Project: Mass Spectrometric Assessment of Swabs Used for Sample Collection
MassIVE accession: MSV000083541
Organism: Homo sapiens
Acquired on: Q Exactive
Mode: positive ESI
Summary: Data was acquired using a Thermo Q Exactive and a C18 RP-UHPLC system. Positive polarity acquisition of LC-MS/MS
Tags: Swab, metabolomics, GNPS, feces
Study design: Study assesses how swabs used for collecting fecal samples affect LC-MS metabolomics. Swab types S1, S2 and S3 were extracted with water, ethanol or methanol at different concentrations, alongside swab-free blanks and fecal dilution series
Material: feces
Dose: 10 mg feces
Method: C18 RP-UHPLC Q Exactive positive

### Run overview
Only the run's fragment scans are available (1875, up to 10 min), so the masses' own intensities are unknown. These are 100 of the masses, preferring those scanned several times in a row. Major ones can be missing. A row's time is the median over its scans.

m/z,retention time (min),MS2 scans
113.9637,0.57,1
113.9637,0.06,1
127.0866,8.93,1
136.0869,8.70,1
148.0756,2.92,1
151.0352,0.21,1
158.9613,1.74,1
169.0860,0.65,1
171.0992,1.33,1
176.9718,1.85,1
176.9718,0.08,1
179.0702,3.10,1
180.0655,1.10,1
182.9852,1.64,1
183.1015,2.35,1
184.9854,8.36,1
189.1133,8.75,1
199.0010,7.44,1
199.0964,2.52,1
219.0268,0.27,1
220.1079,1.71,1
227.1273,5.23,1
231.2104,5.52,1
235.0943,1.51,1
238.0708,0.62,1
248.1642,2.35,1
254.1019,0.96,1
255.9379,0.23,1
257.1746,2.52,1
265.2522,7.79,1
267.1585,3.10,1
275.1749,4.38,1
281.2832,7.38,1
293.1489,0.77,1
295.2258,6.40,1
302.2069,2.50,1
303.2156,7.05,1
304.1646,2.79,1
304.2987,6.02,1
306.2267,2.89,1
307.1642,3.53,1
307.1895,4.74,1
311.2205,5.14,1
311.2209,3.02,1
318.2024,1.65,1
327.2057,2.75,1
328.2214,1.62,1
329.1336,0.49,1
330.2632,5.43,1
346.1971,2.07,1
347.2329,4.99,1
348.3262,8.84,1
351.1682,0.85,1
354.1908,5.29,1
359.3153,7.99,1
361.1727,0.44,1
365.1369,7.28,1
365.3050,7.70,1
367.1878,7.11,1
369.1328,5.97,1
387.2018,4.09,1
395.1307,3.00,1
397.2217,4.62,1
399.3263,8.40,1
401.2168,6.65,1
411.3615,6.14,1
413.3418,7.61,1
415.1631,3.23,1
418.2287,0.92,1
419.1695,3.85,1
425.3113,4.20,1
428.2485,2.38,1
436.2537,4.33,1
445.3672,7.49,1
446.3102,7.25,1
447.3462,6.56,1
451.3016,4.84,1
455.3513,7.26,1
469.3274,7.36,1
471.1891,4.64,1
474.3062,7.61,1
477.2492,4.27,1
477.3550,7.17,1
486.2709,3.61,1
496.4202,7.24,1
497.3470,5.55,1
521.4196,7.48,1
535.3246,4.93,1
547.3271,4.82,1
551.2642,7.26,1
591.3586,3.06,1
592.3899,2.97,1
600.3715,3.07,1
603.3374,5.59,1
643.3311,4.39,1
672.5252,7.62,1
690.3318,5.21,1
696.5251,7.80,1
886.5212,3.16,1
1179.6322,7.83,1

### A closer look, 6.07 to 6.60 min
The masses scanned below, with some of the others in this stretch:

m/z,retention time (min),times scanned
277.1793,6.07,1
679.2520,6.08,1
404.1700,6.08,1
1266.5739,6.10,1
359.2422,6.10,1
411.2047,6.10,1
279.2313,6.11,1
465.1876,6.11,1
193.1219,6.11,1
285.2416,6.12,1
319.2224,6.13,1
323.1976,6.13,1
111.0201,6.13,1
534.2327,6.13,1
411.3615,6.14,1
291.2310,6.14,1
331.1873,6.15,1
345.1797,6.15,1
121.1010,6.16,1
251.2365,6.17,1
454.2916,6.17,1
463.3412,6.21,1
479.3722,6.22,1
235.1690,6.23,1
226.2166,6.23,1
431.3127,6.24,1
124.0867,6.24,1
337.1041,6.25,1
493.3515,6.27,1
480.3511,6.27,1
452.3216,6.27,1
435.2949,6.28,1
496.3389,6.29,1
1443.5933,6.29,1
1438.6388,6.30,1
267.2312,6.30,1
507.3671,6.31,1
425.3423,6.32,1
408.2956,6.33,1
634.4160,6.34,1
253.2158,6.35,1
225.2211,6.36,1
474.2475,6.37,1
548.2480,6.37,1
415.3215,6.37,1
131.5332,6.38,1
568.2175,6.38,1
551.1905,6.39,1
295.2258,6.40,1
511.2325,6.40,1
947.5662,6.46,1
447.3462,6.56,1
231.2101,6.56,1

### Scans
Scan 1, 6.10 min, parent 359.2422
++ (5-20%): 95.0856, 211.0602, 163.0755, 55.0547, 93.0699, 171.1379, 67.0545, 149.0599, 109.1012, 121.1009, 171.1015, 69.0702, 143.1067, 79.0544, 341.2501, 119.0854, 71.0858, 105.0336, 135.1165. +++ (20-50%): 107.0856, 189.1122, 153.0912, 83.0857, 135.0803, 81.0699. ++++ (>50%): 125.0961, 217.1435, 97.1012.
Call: Likely formula C19H34O6 ([M+H]+, ion C19H35O6+).
Structure candidates for C19H34O6 [M+H]+, most likely first:
  CCOC(=O)CCCCCCCC(=O)OCCCCCCCC(=O)O (in silico) (0.15)
  CCOC(=O)CCCCCCCOC(=O)CCCCCCCC(=O)O (in silico) (0.04)
  none of these (0.81)
Fragment ions:
  55.0547 C4H7+
  67.0545 C5H7+
  69.0702 C5H9+
  71.0858 C5H11+
  79.0544 C6H7+
  81.0699 C6H9+
  83.0857 C6H11+
  93.0699 C7H9+
  95.0856 C7H11+
  97.1012 C7H13+
  105.0336 C7H5O+
  107.0856 C8H11+
  109.1012 C8H13+
  119.0854 C9H11+
  121.1009 C9H13+
  125.0961 C8H13O+
  135.0803 C9H11O+
  135.1165 C10H15+
  143.1067 C8H15O2+
  149.0599 C9H9O2+
  153.0912 C9H13O2+
  163.0755 C10H11O2+
  171.1015 C9H15O3+
  171.1379 C10H19O2+
  189.1122 C9H17O4+
  217.1435 C11H21O4+

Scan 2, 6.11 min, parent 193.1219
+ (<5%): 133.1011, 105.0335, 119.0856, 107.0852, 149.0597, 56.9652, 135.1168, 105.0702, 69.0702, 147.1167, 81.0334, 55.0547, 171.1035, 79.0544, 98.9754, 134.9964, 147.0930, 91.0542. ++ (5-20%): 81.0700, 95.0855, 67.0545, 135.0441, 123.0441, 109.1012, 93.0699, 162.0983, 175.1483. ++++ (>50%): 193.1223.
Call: Composition C12H17O2+; not identified further.
Structure candidates for C12H18O3 [M+H-H2O]+, most likely first:
  Jasmonic acid, CCC=CCC1C(=O)CCC1CC(=O)O (0.23)
  5-(2-hydroxyoctylidene)furan-2-one, CCCCCCC(O)C=C1C=CC(=O)O1 (0.11)
  2-furan-octanoic acid, O=C(O)CCCCCCCc1ccco1 (0.07)
  Dihydro-3-(2-octenyl)-2,5-furandione, CCCCCC=CCC1CC(=O)OC1=O (0.03)
  none of these (0.56)
Fragment ions:
  55.0547 C4H7+
  67.0545 C5H7+
  69.0702 C5H9+
  79.0544 C6H7+
  81.0334 C5H5O+
  81.0700 C6H9+
  91.0542 C7H7+
  93.0699 C7H9+
  95.0855 C7H11+ (loss of C5H6O2)
  105.0335 C7H5O+ (loss of C5H12O)
  105.0702 C8H9+ (loss of C4H8O2)
  107.0852 C8H11+ (loss of C4H6O2)
  109.1012 C8H13+ (loss of C4H4O2)
  119.0856 C9H11+ (loss of C3H6O2)
  123.0441 C7H7O2+ (loss of C5H10)
  133.1011 C10H13+ (loss of C2H4O2)
  135.0441 C8H7O2+ (loss of C4H10)
  135.1168 C10H15+ (loss of C2H2O2)
  147.1167 C11H15+ (loss of CH2O2)
  149.0597 C9H9O2+ (loss of C3H8)
  193.1223 precursor

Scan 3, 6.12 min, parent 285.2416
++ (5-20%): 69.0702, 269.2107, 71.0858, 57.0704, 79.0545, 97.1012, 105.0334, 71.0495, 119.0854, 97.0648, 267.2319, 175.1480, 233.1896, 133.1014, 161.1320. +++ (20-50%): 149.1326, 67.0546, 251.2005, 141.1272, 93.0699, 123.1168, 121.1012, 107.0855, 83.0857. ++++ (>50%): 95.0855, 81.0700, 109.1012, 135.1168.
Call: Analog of FA 18:2;O; mass difference -12.0000, -C. So [M+H]+ of C17H32O3. The formula is firmer than the structure.
Fragment ions:
  57.0704 C4H9+
  67.0546 C5H7+
  69.0702 C5H9+
  71.0495 C4H7O+
  71.0858 C5H11+
  79.0545 C6H7+
  81.0700 C6H9+
  83.0857 C6H11+
  93.0699 C7H9+
  95.0855 C7H11+
  97.0648 C6H9O+
  97.1012 C7H13+
  107.0855 C8H11+
  109.1012 C8H13+
  119.0854 C9H11+
  121.1012 C9H13+
  123.1168 C9H15+
  133.1014 C10H13+
  135.1168 C10H15+
  141.1272 C9H17O+
  149.1326 C11H17+
  267.2319 C17H31O2+ (loss of H2O)

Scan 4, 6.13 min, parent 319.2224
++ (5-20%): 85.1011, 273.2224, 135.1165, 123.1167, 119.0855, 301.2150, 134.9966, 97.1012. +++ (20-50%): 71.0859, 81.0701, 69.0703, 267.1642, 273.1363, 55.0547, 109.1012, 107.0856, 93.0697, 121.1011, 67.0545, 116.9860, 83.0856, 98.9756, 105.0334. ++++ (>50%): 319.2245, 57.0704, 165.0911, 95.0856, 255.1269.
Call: Candidate ion formulas, none certain: C15H31N2O5+, score 0.83. If right, neutral C15H30N2O5, [M+H]+. Under C15H31N2O5+: assigned product ions: 165.0911 C10H13O2+, 135.1165 C10H15+, 123.1167 C9H15+, 121.1011 C9H13+, 119.0855 C9H11+, 109.1012 C8H13+, 107.0856 C8H11+, 105.0334 C7H5O+, 97.1012 C7H13+, 95.0856 C7H11+, 93.0697 C7H9+, 85.1011 C6H13+, 83.0856 C6H11+, 81.0701 C6H9+, 71.0859 C5H11+, 69.0703 C5H9+, 67.0545 C5H7+, 57.0704 C4H9+, 55.0547 C4H7+.

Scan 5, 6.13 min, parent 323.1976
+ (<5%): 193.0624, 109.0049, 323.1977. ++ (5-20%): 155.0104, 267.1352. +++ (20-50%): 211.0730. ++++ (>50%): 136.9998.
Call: Appears at about the same time as scan 3, and together they fit one molecule, C17H32O3, as [M+H]+ there and [M+K]+ here. So this ion is probably C17H32KO3+.
Fragment ions:
  136.9998 C5H6KO2+
  155.0104 C5H8KO3+
  211.0730 C9H16KO3+
  267.1352 C13H24KO3+ (loss of C4H8)
  323.1977 precursor

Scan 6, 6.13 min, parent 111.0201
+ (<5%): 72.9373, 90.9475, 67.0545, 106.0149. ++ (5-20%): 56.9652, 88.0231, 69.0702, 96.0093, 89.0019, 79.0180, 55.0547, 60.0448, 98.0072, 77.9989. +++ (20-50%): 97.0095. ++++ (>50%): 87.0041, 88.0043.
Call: No annotation.

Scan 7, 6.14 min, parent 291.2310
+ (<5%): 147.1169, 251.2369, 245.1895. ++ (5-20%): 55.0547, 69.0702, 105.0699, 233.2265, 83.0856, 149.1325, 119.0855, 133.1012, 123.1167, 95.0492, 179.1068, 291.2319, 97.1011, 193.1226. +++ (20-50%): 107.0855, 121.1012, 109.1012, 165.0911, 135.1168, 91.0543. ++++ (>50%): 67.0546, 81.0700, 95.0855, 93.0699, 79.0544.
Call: Composition C19H31O2+; not identified further.
Fragment ions:
  55.0547 C4H7+
  67.0546 C5H7+
  69.0702 C5H9+
  79.0544 C6H7+
  81.0700 C6H9+
  83.0856 C6H11+
  91.0543 C7H7+
  93.0699 C7H9+
  95.0492 C6H7O+
  95.0855 C7H11+
  97.1011 C7H13+
  105.0699 C8H9+
  107.0855 C8H11+
  109.1012 C8H13+
  119.0855 C9H11+
  121.1012 C9H13+
  123.1167 C9H15+
  133.1012 C10H13+
  135.1168 C10H15+
  147.1169 C11H15+
  149.1325 C11H17+
  165.0911 C10H13O2+
  179.1068 C11H15O2+
  193.1226 C12H17O2+ (loss of C7H14)
  233.2265 C17H29+ (loss of C2H2O2)
  245.1895 C17H25O+ (loss of C2H6O)
  291.2319 precursor

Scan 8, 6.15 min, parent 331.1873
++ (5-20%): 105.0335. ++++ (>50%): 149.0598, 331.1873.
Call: [M+Na]+ of C18H28O4; best candidate, uncertain: 2-(2-heptoxyethoxy)ethyl benzoate, CCCCCCCOCCOCCOC(=O)c1ccccc1.
Structure candidates for C18H28O4 [M+Na]+, most likely first:
  2-(2-heptoxyethoxy)ethyl benzoate, CCCCCCCOCCOCCOC(=O)c1ccccc1 (0.57)
  none of these (0.43)
Fragment ions:
  105.0335 C7H5O+
  149.0598 C9H9O2+
  331.1873 precursor

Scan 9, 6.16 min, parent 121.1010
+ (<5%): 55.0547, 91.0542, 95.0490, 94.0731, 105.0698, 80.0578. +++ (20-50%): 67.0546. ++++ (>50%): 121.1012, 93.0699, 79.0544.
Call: Composition C9H13+; not identified further.
Fragment ions:
  55.0547 C4H7+ (loss of C5H6)
  67.0546 C5H7+ (loss of C4H6)
  79.0544 C6H7+ (loss of C3H6)
  91.0542 C7H7+ (loss of C2H6)
  93.0699 C7H9+ (loss of C2H4)
  121.1012 precursor

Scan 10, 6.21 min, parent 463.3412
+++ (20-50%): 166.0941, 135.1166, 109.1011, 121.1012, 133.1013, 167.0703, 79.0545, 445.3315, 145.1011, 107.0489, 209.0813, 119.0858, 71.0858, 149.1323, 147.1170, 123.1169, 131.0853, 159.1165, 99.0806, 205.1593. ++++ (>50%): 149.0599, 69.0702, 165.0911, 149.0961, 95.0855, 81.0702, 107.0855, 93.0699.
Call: Likely formula C28H46O5 ([M+H]+, ion C28H47O5+).
Fragment ions:
  69.0702 C5H9+
  71.0858 C5H11+
  79.0545 C6H7+
  81.0702 C6H9+
  93.0699 C7H9+
  95.0855 C7H11+
  99.0806 C6H11O+
  107.0489 C7H7O+
  107.0855 C8H11+
  109.1011 C8H13+
  119.0858 C9H11+
  121.1012 C9H13+
  123.1169 C9H15+
  131.0853 C10H11+
  133.1013 C10H13+
  135.1166 C10H15+
  145.1011 C11H13+
  147.1170 C11H15+
  149.0599 C9H9O2+
  149.0961 C10H13O+
  149.1323 C11H17+
  159.1165 C12H15+
  165.0911 C10H13O2+
  167.0703 C9H11O3+
  205.1593 C14H21O+
  209.0813 C11H13O4+
  445.3315 C28H45O4+ (loss of H2O)

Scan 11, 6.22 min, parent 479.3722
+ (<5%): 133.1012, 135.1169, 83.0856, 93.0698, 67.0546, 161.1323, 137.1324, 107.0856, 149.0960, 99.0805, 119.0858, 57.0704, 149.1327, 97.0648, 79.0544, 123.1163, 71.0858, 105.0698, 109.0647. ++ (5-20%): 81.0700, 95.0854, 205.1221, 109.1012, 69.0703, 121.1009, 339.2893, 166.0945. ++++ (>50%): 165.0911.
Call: Likely formula C29H50O5 ([M+H]+, ion C29H51O5+). Likely class: Prenol lipids.
Fragment ions:
  69.0703 C5H9+
  81.0700 C6H9+
  83.0856 C6H11+
  93.0698 C7H9+
  95.0854 C7H11+
  109.1012 C8H13+
  121.1009 C9H13+
  133.1012 C10H13+
  135.1169 C10H15+
  165.0911 C10H13O2+
  205.1221 C13H17O2+
  339.2893 C21H39O3+

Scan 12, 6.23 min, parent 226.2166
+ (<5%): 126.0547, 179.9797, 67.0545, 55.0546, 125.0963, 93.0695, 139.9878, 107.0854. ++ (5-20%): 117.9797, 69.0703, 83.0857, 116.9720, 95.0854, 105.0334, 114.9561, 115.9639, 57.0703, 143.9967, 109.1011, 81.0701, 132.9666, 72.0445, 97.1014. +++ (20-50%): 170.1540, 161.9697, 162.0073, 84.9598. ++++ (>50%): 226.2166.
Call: Best ion formula, uncertain: C14H28NO+.

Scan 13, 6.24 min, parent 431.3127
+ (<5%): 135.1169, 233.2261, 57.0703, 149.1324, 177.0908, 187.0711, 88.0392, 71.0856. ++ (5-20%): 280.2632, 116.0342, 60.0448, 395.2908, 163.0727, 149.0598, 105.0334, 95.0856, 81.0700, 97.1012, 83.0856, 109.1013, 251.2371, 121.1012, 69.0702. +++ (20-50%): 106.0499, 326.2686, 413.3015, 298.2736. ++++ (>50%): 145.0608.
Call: Likely formula C22H42N2O6 ([M+H]+, ion C22H43N2O6+). Likely class: Carboxylic acids and derivatives.
Fragment ions:
  57.0703 C4H9+
  60.0448 C2H6NO+
  69.0702 C5H9+
  81.0700 C6H9+
  83.0856 C6H11+
  95.0856 C7H11+
  97.1012 C7H13+
  105.0334 C7H5O+
  106.0499 C3H8NO3+
  109.1013 C8H13+
  116.0342 C4H6NO3+
  121.1012 C9H13+
  135.1169 C10H15+
  145.0608 C5H9N2O3+
  149.0598 C9H9O2+
  149.1324 C11H17+
  177.0908 C11H13O2+
  233.2261 C17H29+
  251.2371 C17H31O+
  280.2632 C18H34NO+
  298.2736 C18H36NO2+
  326.2686 C19H36NO3+
  395.2908 C22H39N2O4+ (loss of 2 H2O)
  413.3015 C22H41N2O5+ (loss of H2O)

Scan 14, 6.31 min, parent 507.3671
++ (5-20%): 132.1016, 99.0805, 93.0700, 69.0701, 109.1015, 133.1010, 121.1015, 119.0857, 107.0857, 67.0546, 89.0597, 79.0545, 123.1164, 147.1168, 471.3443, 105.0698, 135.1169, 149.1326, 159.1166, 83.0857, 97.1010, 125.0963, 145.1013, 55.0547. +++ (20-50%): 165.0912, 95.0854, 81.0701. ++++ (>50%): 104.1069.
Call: Likely formula C30H50O6 ([M+H]+, ion C30H51O6+). A better scan would help confirm this.
Fragment ions:
  55.0547 C4H7+
  67.0546 C5H7+
  69.0701 C5H9+
  79.0545 C6H7+
  81.0701 C6H9+
  83.0857 C6H11+
  93.0700 C7H9+
  95.0854 C7H11+
  97.1010 C7H13+
  99.0805 C6H11O+
  105.0698 C8H9+
  107.0857 C8H11+
  109.1015 C8H13+
  119.0857 C9H11+
  121.1015 C9H13+
  123.1164 C9H15+
  125.0963 C8H13O+
  133.1010 C10H13+
  135.1169 C10H15+
  145.1013 C11H13+
  147.1168 C11H15+
  149.1326 C11H17+
  159.1166 C12H15+
  165.0912 C10H13O2+
  471.3443 C30H47O4+ (loss of 2 H2O)

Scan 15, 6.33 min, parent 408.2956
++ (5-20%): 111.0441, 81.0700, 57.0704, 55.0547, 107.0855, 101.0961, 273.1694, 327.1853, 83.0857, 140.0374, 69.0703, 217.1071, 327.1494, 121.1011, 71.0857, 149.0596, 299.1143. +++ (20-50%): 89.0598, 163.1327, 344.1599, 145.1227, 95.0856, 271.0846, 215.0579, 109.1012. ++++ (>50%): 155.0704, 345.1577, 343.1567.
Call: Likely formula C20H38O7 ([M+NH4]+, ion C20H42NO7+). A better scan would help confirm this.
Structure candidates for C20H38O7 [M+NH4]+, most likely first:
  CCCCOCCOCCOC(=O)CCCCC(=O)OCCOCCCC (in silico) (0.16)
  none of these (0.84)
Fragment ions:
  55.0547 C4H7+
  57.0704 C4H9+
  69.0703 C5H9+
  71.0857 C5H11+
  81.0700 C6H9+
  83.0857 C6H11+
  89.0598 C4H9O2+
  95.0856 C7H11+
  101.0961 C6H13O+
  107.0855 C8H11+
  109.1012 C8H13+
  111.0441 C6H7O2+
  121.1011 C9H13+
  145.1227 C8H17O2+
  149.0596 C9H9O2+
  155.0704 C8H11O3+
  163.1327 C8H19O3+
  217.1071 C10H17O5+

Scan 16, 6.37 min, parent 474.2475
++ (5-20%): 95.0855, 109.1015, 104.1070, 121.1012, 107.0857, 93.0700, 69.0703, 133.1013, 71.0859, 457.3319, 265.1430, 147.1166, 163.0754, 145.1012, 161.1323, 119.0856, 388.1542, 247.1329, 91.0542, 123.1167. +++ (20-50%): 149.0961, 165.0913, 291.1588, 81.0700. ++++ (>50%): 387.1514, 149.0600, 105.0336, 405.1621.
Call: Likely formula C26H32O7 ([M+NH4]+, ion C26H36NO7+). A better scan would help confirm this.
Fragment ions:
  69.0703 C5H9+
  71.0859 C5H11+
  81.0700 C6H9+
  91.0542 C7H7+
  93.0700 C7H9+
  95.0855 C7H11+
  105.0336 C7H5O+
  107.0857 C8H11+
  109.1015 C8H13+
  119.0856 C9H11+
  121.1012 C9H13+
  123.1167 C9H15+
  133.1013 C10H13+
  145.1012 C11H13+
  147.1166 C11H15+
  149.0600 C9H9O2+
  149.0961 C10H13O+
  161.1323 C12H17+
  163.0754 C10H11O2+
  165.0913 C10H13O2+
  247.1329 C15H19O3+
  265.1430 C15H21O4+
  291.1588 C17H23O4+

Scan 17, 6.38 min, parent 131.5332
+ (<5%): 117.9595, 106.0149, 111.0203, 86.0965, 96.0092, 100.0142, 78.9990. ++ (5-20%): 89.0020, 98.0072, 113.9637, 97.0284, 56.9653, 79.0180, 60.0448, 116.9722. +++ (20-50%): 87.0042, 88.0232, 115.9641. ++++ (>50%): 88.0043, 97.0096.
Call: Unknown.

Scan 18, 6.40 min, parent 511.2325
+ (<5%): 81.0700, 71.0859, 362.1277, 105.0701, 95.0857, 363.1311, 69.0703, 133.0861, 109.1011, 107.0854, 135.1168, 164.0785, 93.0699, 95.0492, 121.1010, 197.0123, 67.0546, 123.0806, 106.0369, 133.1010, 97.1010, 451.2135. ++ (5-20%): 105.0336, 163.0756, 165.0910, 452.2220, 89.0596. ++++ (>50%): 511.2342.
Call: Small ions: 135.1168 C10H15+, 133.1010 C10H13+, 133.0861 C6H13O3+, 123.0806 C8H11O+, 121.1010 C9H13+, 109.1011 C8H13+, 107.0854 C8H11+, 105.0701 C8H9+, 97.1010 C7H13+, 95.0857 C7H11+, 95.0492 C6H7O+, 93.0699 C7H9+, 89.0596 C4H9O2+, 81.0700 C6H9+, 71.0859 C5H11+, 69.0703 C5H9+, 67.0546 C5H7+.

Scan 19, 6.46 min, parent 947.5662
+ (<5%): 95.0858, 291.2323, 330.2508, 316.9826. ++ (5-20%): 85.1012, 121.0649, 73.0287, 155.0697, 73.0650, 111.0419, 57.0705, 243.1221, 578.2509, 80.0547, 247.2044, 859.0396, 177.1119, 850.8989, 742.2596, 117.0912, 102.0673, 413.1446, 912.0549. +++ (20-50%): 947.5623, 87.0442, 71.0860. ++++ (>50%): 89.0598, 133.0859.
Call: Small ions: 121.0649 C8H9O+, 117.0912 C6H13O2+, 89.0598 C4H9O2+, 87.0442 C4H7O2+, 85.1012 C6H13+, 73.0650 C4H9O+, 73.0287 C3H5O2+, 71.0860 C5H11+, 57.0705 C4H9+.

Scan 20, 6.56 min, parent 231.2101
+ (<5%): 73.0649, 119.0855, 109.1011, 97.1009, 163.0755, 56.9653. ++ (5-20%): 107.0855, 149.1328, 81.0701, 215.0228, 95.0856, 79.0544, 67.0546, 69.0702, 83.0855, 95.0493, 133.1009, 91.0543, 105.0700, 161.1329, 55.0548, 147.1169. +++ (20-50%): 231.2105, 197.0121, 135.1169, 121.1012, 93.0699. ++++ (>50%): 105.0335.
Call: Composition C17H27+; not identified further.
Structure candidates for C17H28O [M+H-H2O]+, most likely first:
  OC1(C2CCC3CCCCC3C2)C2CCCCC21 (0.05)
  8-(cyclohepten-1-yl)spiro[4.5]decan-8-ol, OC1(C2=CCCCCC2)CCC2(CCCC2)CC1 (0.05)
  di(cycloocten-1-yl)methanol, OC(C1=CCCCCCC1)C1=CCCCCCC1 (0.04)
  none of these (0.86)
Fragment ions:
  55.0548 C4H7+
  67.0546 C5H7+
  69.0702 C5H9+
  79.0544 C6H7+
  81.0701 C6H9+
  83.0855 C6H11+
  91.0543 C7H7+
  93.0699 C7H9+
  95.0856 C7H11+
  105.0700 C8H9+
  107.0855 C8H11+
  119.0855 C9H11+
  121.1012 C9H13+
  133.1009 C10H13+ (loss of C7H14)
  135.1169 C10H15+ (loss of C7H12)
  147.1169 C11H15+ (loss of C6H12)
  149.1328 C11H17+ (loss of C6H10)
  161.1329 C12H17+ (loss of C5H10)
  231.2105 precursor

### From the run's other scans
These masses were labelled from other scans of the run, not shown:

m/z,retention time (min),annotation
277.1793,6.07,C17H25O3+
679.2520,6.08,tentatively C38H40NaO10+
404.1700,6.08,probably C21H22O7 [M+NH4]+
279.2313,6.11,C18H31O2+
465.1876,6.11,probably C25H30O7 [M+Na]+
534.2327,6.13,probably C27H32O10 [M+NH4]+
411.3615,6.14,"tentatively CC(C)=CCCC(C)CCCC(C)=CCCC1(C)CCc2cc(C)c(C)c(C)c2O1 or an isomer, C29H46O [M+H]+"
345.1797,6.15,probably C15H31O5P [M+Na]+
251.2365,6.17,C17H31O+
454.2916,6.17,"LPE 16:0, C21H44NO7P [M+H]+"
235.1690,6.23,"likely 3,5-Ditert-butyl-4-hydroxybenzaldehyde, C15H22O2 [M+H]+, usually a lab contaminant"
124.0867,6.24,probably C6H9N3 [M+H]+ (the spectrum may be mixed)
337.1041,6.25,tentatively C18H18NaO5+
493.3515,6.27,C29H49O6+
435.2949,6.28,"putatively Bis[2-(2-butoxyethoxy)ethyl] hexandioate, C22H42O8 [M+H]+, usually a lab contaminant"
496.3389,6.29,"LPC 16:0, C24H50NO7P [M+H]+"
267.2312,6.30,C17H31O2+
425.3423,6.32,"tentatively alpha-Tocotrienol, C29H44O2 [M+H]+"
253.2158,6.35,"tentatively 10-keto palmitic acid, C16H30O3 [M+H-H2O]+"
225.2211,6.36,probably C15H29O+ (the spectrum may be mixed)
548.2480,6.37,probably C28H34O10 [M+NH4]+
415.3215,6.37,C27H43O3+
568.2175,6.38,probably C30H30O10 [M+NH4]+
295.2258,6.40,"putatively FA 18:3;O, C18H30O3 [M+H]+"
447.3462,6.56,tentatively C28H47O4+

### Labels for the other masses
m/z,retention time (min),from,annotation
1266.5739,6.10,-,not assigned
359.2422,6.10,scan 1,probably C19H34O6 [M+H]+
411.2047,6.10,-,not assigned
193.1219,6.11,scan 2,C12H17O2+
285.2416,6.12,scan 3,probably C17H32O3 [M+H]+
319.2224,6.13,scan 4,not assigned
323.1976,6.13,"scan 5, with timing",probably [M+K]+ of the molecule that gives 285.2416 (C17H32O3)
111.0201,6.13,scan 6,not assigned
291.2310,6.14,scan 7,C19H31O2+
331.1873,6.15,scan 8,"tentatively 2-(2-heptoxyethoxy)ethyl benzoate, C18H28O4 [M+Na]+, usually a lab contaminant"
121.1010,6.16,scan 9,C9H13+
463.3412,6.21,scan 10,probably C28H46O5 [M+H]+
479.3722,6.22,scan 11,probably C29H50O5 [M+H]+
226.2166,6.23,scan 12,tentatively C14H28NO+
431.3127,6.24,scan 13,probably C22H42N2O6 [M+H]+
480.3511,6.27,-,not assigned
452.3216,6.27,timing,"probably [M+NH4]+ of the molecule that gives 435.2949 (putatively Bis[2-(2-butoxyethoxy)ethyl] hexandioate), usually a lab contaminant"
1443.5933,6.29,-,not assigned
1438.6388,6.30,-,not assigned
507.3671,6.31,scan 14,probably C30H50O6 [M+H]+
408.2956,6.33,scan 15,probably C20H38O7 [M+NH4]+
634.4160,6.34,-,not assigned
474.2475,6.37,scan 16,probably C26H32O7 [M+NH4]+
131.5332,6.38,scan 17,not assigned
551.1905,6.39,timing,probably [M+H]+ of the molecule that gives 568.2175 (C30H30O10)
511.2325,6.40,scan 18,not assigned
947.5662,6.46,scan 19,not assigned
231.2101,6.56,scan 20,C17H27+

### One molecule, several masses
- At 6.12 min, 2 masses probably come from one molecule, C17H32O3: 285.2416 [M+H]+ and 323.1976 [M+K]+.
- At 6.28 min, 2 masses probably come from one molecule, putatively Bis[2-(2-butoxyethoxy)ethyl] hexandioate (C22H42O8), usually a lab contaminant: 435.2949 [M+H]+ and 452.3216 [M+NH4]+.
- At 6.38 min, 2 masses probably come from one molecule, C30H30O10: 568.2175 [M+NH4]+ and 551.1905 [M+H]+.